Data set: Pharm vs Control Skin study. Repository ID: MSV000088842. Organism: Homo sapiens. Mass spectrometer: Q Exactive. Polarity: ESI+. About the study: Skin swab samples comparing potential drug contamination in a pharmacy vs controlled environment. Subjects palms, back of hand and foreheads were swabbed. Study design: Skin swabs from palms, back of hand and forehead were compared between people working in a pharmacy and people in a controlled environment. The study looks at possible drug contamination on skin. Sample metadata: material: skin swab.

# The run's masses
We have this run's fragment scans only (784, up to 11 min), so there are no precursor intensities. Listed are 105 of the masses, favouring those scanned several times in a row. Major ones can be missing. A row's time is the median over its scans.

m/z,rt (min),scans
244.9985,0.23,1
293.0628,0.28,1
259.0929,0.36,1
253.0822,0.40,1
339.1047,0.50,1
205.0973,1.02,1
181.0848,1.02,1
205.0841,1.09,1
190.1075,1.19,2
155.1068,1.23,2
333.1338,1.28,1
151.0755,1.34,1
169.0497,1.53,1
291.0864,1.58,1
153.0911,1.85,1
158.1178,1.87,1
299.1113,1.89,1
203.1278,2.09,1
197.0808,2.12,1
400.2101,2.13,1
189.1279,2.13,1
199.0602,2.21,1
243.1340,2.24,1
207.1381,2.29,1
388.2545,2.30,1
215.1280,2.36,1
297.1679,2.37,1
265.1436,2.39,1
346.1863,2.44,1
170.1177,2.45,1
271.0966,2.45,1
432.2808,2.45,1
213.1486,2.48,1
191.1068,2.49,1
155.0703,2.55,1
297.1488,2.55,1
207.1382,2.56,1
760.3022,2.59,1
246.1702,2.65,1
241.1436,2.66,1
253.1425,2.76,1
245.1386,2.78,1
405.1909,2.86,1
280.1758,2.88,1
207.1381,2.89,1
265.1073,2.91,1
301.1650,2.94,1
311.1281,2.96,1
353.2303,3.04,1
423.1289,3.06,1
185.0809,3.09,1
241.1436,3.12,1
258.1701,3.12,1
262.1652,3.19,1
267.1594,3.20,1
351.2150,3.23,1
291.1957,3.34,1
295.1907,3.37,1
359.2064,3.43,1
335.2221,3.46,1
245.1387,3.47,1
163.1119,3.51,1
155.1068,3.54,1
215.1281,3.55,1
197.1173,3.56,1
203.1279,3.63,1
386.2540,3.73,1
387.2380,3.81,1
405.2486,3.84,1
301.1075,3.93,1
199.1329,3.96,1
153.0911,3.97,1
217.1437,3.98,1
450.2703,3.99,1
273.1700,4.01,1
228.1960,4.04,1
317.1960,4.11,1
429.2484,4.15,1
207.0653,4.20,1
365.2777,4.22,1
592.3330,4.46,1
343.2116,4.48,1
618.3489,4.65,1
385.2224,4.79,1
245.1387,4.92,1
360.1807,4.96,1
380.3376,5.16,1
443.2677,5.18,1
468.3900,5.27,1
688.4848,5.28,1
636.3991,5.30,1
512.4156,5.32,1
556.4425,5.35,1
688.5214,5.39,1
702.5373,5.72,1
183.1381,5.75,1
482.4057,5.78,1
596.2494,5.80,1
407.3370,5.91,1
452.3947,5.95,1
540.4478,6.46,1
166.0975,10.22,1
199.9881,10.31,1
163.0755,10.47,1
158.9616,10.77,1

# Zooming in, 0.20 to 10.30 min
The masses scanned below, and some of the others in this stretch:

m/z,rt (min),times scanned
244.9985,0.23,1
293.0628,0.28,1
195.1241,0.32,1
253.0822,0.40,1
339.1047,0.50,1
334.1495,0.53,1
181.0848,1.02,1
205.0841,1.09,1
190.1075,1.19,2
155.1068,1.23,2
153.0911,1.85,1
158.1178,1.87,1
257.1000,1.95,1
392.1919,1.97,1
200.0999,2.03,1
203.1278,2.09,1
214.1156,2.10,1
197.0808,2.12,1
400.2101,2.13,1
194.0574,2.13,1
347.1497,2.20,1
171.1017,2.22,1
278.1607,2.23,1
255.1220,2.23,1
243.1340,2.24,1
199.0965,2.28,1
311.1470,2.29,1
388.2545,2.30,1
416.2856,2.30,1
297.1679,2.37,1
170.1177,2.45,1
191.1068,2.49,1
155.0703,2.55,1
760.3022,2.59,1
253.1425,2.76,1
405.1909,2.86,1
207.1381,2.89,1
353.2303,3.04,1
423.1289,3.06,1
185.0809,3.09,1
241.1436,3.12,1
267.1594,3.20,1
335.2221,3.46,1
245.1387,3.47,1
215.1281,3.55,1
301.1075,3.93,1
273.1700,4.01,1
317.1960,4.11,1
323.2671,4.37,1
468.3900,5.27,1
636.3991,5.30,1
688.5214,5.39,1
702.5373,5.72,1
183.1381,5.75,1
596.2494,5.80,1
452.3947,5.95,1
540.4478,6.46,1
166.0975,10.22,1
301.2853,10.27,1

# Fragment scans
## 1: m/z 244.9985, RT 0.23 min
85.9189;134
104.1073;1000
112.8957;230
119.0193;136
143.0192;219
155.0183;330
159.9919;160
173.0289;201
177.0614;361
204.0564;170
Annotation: Likely inorganic or metal-containing ion. A better scan would help confirm this. Estimated probability 0.77.

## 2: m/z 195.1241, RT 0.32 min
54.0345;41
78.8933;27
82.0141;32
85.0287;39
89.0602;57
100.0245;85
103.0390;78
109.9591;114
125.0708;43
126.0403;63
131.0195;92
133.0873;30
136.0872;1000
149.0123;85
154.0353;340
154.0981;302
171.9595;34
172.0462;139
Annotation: The ion is C9H15N4O+. A better scan would help confirm this. Estimated probability 0.94.
Peaks:
- 54.0345: C3H4N+
- 125.0708: C6H9N2O+ (C3H6N2 lost)
- 136.0872: C7H10N3+ (C2H5NO lost)
- 154.0981: C7H12N3O+ (C2H3N lost)

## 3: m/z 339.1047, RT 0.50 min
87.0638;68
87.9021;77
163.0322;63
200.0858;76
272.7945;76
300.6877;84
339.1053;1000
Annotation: Ion formula probably C14H20NaO8+. Another ion of the same compound would help confirm this.

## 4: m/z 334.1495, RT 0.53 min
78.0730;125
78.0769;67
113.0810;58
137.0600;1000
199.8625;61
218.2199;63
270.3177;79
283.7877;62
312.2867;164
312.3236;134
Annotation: Ion formula probably C14H24NO8+. A better scan would help confirm this. Estimated probability 0.87.
Peaks:
- 137.0600: C8H9O2+

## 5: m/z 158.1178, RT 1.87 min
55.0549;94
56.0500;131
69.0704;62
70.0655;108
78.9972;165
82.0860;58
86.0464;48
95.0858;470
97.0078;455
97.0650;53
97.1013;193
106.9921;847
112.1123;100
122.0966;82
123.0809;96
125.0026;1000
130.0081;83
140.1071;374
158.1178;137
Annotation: The ion is C8H16NO2+. Some main peaks are unassigned, so the spectrum may be mixed.

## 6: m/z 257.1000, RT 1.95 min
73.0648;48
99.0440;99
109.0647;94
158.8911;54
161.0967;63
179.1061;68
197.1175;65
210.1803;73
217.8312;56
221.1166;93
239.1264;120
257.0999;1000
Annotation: The ion is C10H18NaO6+. Another ion of the same compound would help confirm this.

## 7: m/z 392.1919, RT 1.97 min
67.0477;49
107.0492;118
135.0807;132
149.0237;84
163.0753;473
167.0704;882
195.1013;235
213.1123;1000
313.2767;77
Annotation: [M+NH4]+ of C17H26O9; a weak lead is Dihydrosyringin, COc1cc(CCCO)cc(OC)c1OC1OC(CO)C(O)C(O)C1O or something close to it. Estimated probability 0.60.
Peaks:
- 107.0492: C7H7O+
- 135.0807: C9H11O+
- 149.0237: C8H5O3+
- 163.0753: C10H11O2+
- 167.0704: C9H11O3+
- 195.1013: C11H15O3+
- 213.1123: C11H17O4+

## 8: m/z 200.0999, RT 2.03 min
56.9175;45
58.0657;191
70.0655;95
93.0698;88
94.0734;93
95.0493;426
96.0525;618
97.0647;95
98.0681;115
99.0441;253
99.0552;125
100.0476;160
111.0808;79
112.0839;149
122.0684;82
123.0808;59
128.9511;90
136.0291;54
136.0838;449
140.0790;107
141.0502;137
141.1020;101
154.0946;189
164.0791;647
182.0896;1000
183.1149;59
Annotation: The ion is C10H15O4+. What was isolated is the M+1 isotope of that ion.

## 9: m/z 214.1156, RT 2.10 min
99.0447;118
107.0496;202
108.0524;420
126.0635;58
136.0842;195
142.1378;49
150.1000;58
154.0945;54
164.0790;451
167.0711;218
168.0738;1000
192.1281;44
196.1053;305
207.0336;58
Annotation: The ion is C11H17O4+. What was isolated is the M+1 isotope of that ion.

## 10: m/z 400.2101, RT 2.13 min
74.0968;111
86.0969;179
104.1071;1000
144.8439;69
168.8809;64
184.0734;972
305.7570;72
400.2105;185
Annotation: Tentatively the lipid LPC 8:0;O (C16H34NO8P, [M+H]+). Estimated probability 0.61.
Peaks:
- 74.0968: C4H12N+
- 86.0969: C5H12N+
- 104.1071: C5H14NO+
- 184.0734: C5H15NO4P+
- 400.2105: precursor

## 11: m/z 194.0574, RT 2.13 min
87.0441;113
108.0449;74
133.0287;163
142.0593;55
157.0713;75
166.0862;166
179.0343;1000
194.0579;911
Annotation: Tentative formulas, best first: C6H13NO4P+ 0.15. Low-mass fragments fit 108.0449 C6H6NO+, 87.0441 C4H7O2+.

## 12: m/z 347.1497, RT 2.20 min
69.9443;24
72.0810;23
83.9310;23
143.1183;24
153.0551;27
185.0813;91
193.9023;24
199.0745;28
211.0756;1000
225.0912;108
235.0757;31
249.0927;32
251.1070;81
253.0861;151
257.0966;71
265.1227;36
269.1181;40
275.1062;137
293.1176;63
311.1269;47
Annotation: [M+H]+ of C19H22O6; a weak lead is Oc1ccc2cc1-c1cc(ccc1O)CC(O)C(O)CC(O)C(O)C2 or something close to it. Estimated probability 0.50.
Peaks:
- 185.0813: C9H13O4+
- 211.0756: C14H11O2+
- 225.0912: C15H13O2+
- 251.1070: C17H15O2+
- 253.0861: C16H13O3+
- 257.0966: C19H13O+
- 275.1062: C19H15O2+
- 293.1176: C19H17O3+ (3 H2O lost)
Chance of each structure for C19H22O6 [M+H]+:
- Oc1ccc2cc1-c1cc(ccc1O)CC(O)C(O)CC(O)C(O)C2 (0.35)
- Oc1ccc2cc1-c1cc(ccc1O)CC(O)C(O)C(O)CC(O)C2 (0.11)
- other (0.54)

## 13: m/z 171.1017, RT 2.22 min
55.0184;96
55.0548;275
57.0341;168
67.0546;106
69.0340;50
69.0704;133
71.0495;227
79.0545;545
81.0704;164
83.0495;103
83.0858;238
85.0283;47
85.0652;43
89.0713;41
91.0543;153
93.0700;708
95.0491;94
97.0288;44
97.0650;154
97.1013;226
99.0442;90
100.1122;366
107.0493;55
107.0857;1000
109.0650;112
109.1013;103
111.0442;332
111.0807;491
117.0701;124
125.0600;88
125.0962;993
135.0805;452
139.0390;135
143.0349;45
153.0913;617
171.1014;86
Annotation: C9H15O3+; most likely C9H14O3 as [M+H]+. No structure assigned. Estimated probability 0.88.
Peaks:
- 55.0184: C3H3O+
- 55.0548: C4H7+
- 57.0341: C3H5O+
- 67.0546: C5H7+
- 69.0340: C4H5O+
- 69.0704: C5H9+
- 71.0495: C4H7O+
- 79.0545: C6H7+ (C3H8O3 lost)
- 81.0704: C6H9+ (C3H6O3 lost)
- 83.0495: C5H7O+ (C4H8O2 lost)
- 83.0858: C6H11+ (C3H4O3 lost)
- 85.0283: C4H5O2+ (C5H10O lost)
- 85.0652: C5H9O+ (C4H6O2 lost)
- 91.0543: C7H7+
- 93.0700: C7H9+ (C2H6O3 lost)
- 95.0491: C6H7O+ (C3H8O2 lost)
- 97.0288: C5H5O2+ (C4H10O lost)
- 97.0650: C6H9O+ (C3H6O2 lost)
- 97.1013: C7H13+ (C2H2O3 lost)
- 99.0442: C5H7O2+ (C4H8O lost)
- 107.0493: C7H7O+
- 107.0857: C8H11+ (CH2O2 + H2O lost)
- 109.0650: C7H9O+ (C2H6O2 lost)
- 109.1013: C8H13+ (CH2O3 lost)
- 111.0442: C6H7O2+ (C3H8O lost)
- 111.0807: C7H11O+ (C2H4O2 lost)
- 117.0701: C9H9+ (3 H2O lost)
- 125.0600: C7H9O2+ (C2H6O lost)
- 125.0962: C8H13O+ (CH2O2 lost)
- 135.0805: C9H11O+ (2 H2O lost)
- 153.0913: C9H13O2+ (H2O lost)
- 171.1014: precursor

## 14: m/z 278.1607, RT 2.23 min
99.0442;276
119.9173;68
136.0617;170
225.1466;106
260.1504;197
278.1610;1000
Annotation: Ion formula probably C12H24NO6+. A better scan would help confirm this. Estimated probability 0.71.
Peaks:
- 99.0442: C5H7O2+
- 260.1504: C12H22NO5+ (H2O lost)
- 278.1610: precursor

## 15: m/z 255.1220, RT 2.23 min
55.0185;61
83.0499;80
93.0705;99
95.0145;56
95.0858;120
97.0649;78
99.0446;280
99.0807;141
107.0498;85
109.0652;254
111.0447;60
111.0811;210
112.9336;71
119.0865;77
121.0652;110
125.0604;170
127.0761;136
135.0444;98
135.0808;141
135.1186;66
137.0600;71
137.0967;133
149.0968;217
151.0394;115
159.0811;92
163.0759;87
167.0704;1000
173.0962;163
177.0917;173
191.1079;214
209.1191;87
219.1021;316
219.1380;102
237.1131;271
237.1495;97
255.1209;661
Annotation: Losses from the precursor: 2 H2O to 219.1021, C6H10O4 to 109.0652. Low-mass fragments fit 167.0704 C9H11O3+, 137.0967 C9H13O+, 137.0600 C8H9O2+, 135.0808 C9H11O+, 121.0652 C8H9O+, 111.0811 C7H11O+, 111.0447 C6H7O2+, 109.0652 C7H9O+, 99.0807 C6H11O+, 99.0446 C5H7O2+, 97.0649 C6H9O+, 95.0858 C7H11+.

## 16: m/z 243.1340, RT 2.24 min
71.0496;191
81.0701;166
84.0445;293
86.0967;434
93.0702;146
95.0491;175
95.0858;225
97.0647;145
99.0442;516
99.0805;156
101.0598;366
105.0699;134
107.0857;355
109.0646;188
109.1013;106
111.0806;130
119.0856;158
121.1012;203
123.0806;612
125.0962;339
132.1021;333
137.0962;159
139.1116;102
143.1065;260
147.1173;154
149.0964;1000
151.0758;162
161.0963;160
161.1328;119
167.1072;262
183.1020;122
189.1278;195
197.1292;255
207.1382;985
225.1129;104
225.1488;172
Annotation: C11H19N2O4+; most likely C11H18N2O4 as [M+H]+. No structure assigned. Estimated probability 0.79.
Peaks:
- 71.0496: C4H7O+
- 81.0701: C6H9+
- 84.0445: C4H6NO+
- 86.0967: C5H12N+
- 93.0702: C7H9+
- 95.0491: C6H7O+
- 95.0858: C7H11+
- 97.0647: C6H9O+
- 99.0442: C5H7O2+
- 99.0805: C6H11O+
- 101.0598: C5H9O2+
- 105.0699: C8H9+
- 107.0857: C8H11+
- 109.0646: C7H9O+
- 109.1013: C8H13+
- 111.0806: C7H11O+
- 119.0856: C9H11+
- 121.1012: C9H13+
- 123.0806: C8H11O+
- 125.0962: C8H13O+
- 132.1021: C6H14NO2+
- 137.0962: C9H13O+
- 139.1116: C9H15O+
- 143.1065: C8H15O2+
- 149.0964: C10H13O+ (CH6N2O3 lost)
- 151.0758: C9H11O2+ (C2H8N2O2 lost)
- 167.1072: C10H15O2+ (CH4N2O2 lost)
- 183.1020: C10H15O3+ (CH4N2O lost)
- 197.1292: C10H17N2O2+ (CH2O2 lost)

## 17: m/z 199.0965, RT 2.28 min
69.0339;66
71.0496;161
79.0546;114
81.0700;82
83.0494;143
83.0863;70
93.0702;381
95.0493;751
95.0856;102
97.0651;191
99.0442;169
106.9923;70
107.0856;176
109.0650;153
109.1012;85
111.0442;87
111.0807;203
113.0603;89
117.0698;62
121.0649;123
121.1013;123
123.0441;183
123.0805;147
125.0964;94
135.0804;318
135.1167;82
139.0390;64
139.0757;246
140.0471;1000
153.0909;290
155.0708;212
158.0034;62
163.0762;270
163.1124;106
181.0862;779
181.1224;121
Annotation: C10H15O4+; most likely C10H14O4 as [M+H]+. No structure assigned. A better scan would help confirm this. Estimated probability 0.81.
Peaks:
- 69.0339: C4H5O+
- 71.0496: C4H7O+
- 79.0546: C6H7+
- 81.0700: C6H9+
- 83.0494: C5H7O+
- 83.0863: C6H11+
- 93.0702: C7H9+
- 95.0493: C6H7O+
- 95.0856: C7H11+
- 97.0651: C6H9O+
- 99.0442: C5H7O2+
- 107.0856: C8H11+ (C2H4O4 lost)
- 109.0650: C7H9O+ (C3H6O3 lost)
- 109.1012: C8H13+ (C2H2O4 lost)
- 111.0442: C6H7O2+ (C4H8O2 lost)
- 111.0807: C7H11O+ (C3H4O3 lost)
- 113.0603: C6H9O2+ (C4H6O2 lost)
- 117.0698: C9H9+
- 121.0649: C8H9O+ (C2H6O3 lost)
- 121.1013: C9H13+ (CH2O4 lost)
- 123.0441: C7H7O2+ (C3H8O2 lost)
- 123.0805: C8H11O+ (C2H4O3 lost)
- 125.0964: C8H13O+ (C2H2O3 lost)
- 135.0804: C9H11O+ (CH2O2 + H2O lost)
- 139.0390: C7H7O3+ (C3H8O lost)
- 139.0757: C8H11O2+ (C2H4O2 lost)
- 140.0471: C7H8O3+•
- 153.0909: C9H13O2+ (CH2O2 lost)
- 155.0708: C8H11O3+ (C2H4O lost)
- 163.0762: C10H11O2+ (2 H2O lost)
- 181.0862: C10H13O3+ (H2O lost)

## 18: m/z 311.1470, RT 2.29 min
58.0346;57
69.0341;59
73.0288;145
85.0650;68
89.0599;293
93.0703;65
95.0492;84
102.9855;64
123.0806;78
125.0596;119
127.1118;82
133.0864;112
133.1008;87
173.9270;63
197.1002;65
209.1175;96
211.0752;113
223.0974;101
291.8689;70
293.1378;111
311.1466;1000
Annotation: Ion formula probably C14H24NaO6+. Another ion of the same compound would help confirm this. Estimated probability 0.81.
Peaks:
- 69.0341: C4H5O+
- 73.0288: C3H5O2+
- 85.0650: C5H9O+
- 89.0599: C4H9O2+
- 93.0703: C7H9+
- 95.0492: C6H7O+
- 123.0806: C8H11O+
- 125.0596: C7H9O2+
- 127.1118: C8H15O+
- 133.0864: C6H13O3+
- 133.1008: C10H13+
- 209.1175: C12H17O3+
- 223.0974: C12H15O4+
- 311.1466: precursor

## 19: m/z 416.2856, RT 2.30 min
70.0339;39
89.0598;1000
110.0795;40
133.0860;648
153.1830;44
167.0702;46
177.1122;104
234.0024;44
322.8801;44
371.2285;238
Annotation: C18H42NO9+; most likely C18H38O9 as [M+NH4]+. No structure assigned. Estimated probability 0.82.
Peaks:
- 89.0598: C4H9O2+
- 133.0860: C6H13O3+
- 167.0702: C9H11O3+
- 177.1122: C8H17O4+
- 371.2285: C16H35O9+ (C2H7N lost)
Chance of each structure for C18H38O9 [M+NH4]+:
- 3,6,9,12,15,18,21,24-octaoxahexacosan-1-ol, CCOCCOCCOCCOCCOCCOCCOCCOCCO (0.41)
- other (0.59)

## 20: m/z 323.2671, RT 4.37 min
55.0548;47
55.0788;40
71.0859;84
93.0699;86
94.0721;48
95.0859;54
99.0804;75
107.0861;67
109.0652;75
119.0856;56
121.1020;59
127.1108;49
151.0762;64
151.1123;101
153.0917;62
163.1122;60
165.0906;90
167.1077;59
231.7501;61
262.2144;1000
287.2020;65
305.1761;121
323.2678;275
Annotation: C17H36N2NaO2+; most likely C17H36N2O2 as [M+Na]+. No structure assigned. Another ion of the same compound would help confirm this. Estimated probability 0.77.
Peaks:
- 55.0548: C4H7+
- 71.0859: C5H11+
- 93.0699: C7H9+
- 95.0859: C7H11+
- 99.0804: C6H11O+
- 107.0861: C8H11+
- 109.0652: C7H9O+
- 119.0856: C9H11+
- 121.1020: C9H13+
- 151.1123: C10H15O+
- 153.0917: C9H13O2+
- 163.1122: C11H15O+
- 167.1077: C10H15O2+
- 262.2144: C15H29NNaO+ (C2H7NO lost)
- 323.2678: precursor

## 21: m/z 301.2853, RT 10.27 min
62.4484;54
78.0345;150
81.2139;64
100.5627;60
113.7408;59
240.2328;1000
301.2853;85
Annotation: C17H37N2O2+; most likely C17H36N2O2 as [M+H]+. No structure assigned. A better scan would help confirm this. Estimated probability 0.73.
Peaks:
- 78.0345: C5H4N+
- 240.2328: C15H30NO+ (C2H7NO lost)
- 301.2853: precursor
Chance of each structure for C17H36N2O2 [M+H]+:
- lauramidopropyl dimethylamine oxide, CCCCCCCCCCCC(=O)NCCC[N+](C)(C)[O-] (0.39)
- N-[2-(2-hydroxyethylamino)ethyl]tridecanamide, CCCCCCCCCCCCC(=O)NCCNCCO (0.04)
- other (0.57)

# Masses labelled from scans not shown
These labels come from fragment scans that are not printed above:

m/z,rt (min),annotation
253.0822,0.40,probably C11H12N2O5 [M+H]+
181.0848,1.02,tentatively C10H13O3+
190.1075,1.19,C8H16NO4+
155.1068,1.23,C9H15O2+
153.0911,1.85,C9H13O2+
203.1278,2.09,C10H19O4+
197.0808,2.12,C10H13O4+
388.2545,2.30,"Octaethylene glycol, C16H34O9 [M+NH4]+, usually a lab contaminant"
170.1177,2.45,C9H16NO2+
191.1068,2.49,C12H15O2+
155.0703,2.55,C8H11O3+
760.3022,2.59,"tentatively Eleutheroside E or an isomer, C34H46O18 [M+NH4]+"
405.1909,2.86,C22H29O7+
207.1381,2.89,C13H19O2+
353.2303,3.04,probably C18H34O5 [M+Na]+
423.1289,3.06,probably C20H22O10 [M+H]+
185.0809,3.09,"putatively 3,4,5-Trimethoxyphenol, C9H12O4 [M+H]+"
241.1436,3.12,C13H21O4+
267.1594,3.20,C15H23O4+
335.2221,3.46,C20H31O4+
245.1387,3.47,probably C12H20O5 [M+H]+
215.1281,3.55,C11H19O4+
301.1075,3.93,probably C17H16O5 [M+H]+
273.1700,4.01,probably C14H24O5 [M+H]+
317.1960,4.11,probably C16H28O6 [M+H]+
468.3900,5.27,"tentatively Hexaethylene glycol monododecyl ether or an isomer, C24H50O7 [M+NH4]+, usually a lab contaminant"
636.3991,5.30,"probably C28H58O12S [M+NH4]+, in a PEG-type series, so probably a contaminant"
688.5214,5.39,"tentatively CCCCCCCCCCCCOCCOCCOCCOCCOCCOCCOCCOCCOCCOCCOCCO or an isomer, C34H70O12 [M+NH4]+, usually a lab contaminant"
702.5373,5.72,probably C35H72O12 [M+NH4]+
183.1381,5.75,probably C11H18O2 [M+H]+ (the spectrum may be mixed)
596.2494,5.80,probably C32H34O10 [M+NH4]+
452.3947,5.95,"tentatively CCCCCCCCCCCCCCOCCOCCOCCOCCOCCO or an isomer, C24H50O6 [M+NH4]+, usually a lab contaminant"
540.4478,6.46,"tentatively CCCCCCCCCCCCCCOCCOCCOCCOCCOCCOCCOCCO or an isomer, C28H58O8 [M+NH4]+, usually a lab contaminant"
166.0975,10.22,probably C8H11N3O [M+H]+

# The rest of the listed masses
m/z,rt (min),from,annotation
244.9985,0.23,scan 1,probably an inorganic or metal-containing ion
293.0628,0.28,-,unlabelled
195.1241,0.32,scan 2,probably C9H15N4O+
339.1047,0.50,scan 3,tentatively C14H20NaO8+
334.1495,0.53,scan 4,tentatively C14H24NO8+
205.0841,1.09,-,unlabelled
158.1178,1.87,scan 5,probably C8H16NO2+ (the spectrum may be mixed)
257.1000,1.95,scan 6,probably C10H18NaO6+
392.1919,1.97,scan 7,"tentatively Dihydrosyringin or an isomer, C17H26O9 [M+NH4]+"
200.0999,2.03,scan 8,perhaps an isotope peak of C10H15O4+
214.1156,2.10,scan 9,perhaps an isotope peak of C11H17O4+
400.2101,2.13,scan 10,"tentatively LPC 8:0;O, C16H34NO8P [M+H]+"
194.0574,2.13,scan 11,unlabelled
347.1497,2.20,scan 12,"tentatively Oc1ccc2cc1-c1cc(ccc1O)CC(O)C(O)CC(O)C(O)C2 or an isomer, C19H22O6 [M+H]+"
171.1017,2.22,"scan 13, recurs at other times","probably C9H14O3 [M+H]+ (perhaps background, or a peak's tail)"
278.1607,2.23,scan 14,tentatively C12H24NO6+
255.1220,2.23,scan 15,unlabelled
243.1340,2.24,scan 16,probably C11H18N2O4 [M+H]+
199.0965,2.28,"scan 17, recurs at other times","probably C10H14O4 [M+H]+ (perhaps background, or a peak's tail)"
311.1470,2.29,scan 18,tentatively C14H24NaO6+
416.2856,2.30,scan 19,probably C18H38O9 [M+NH4]+
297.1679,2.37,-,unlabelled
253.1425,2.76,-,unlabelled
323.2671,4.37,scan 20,probably C17H36N2O2 [M+Na]+
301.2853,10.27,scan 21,probably C17H36N2O2 [M+H]+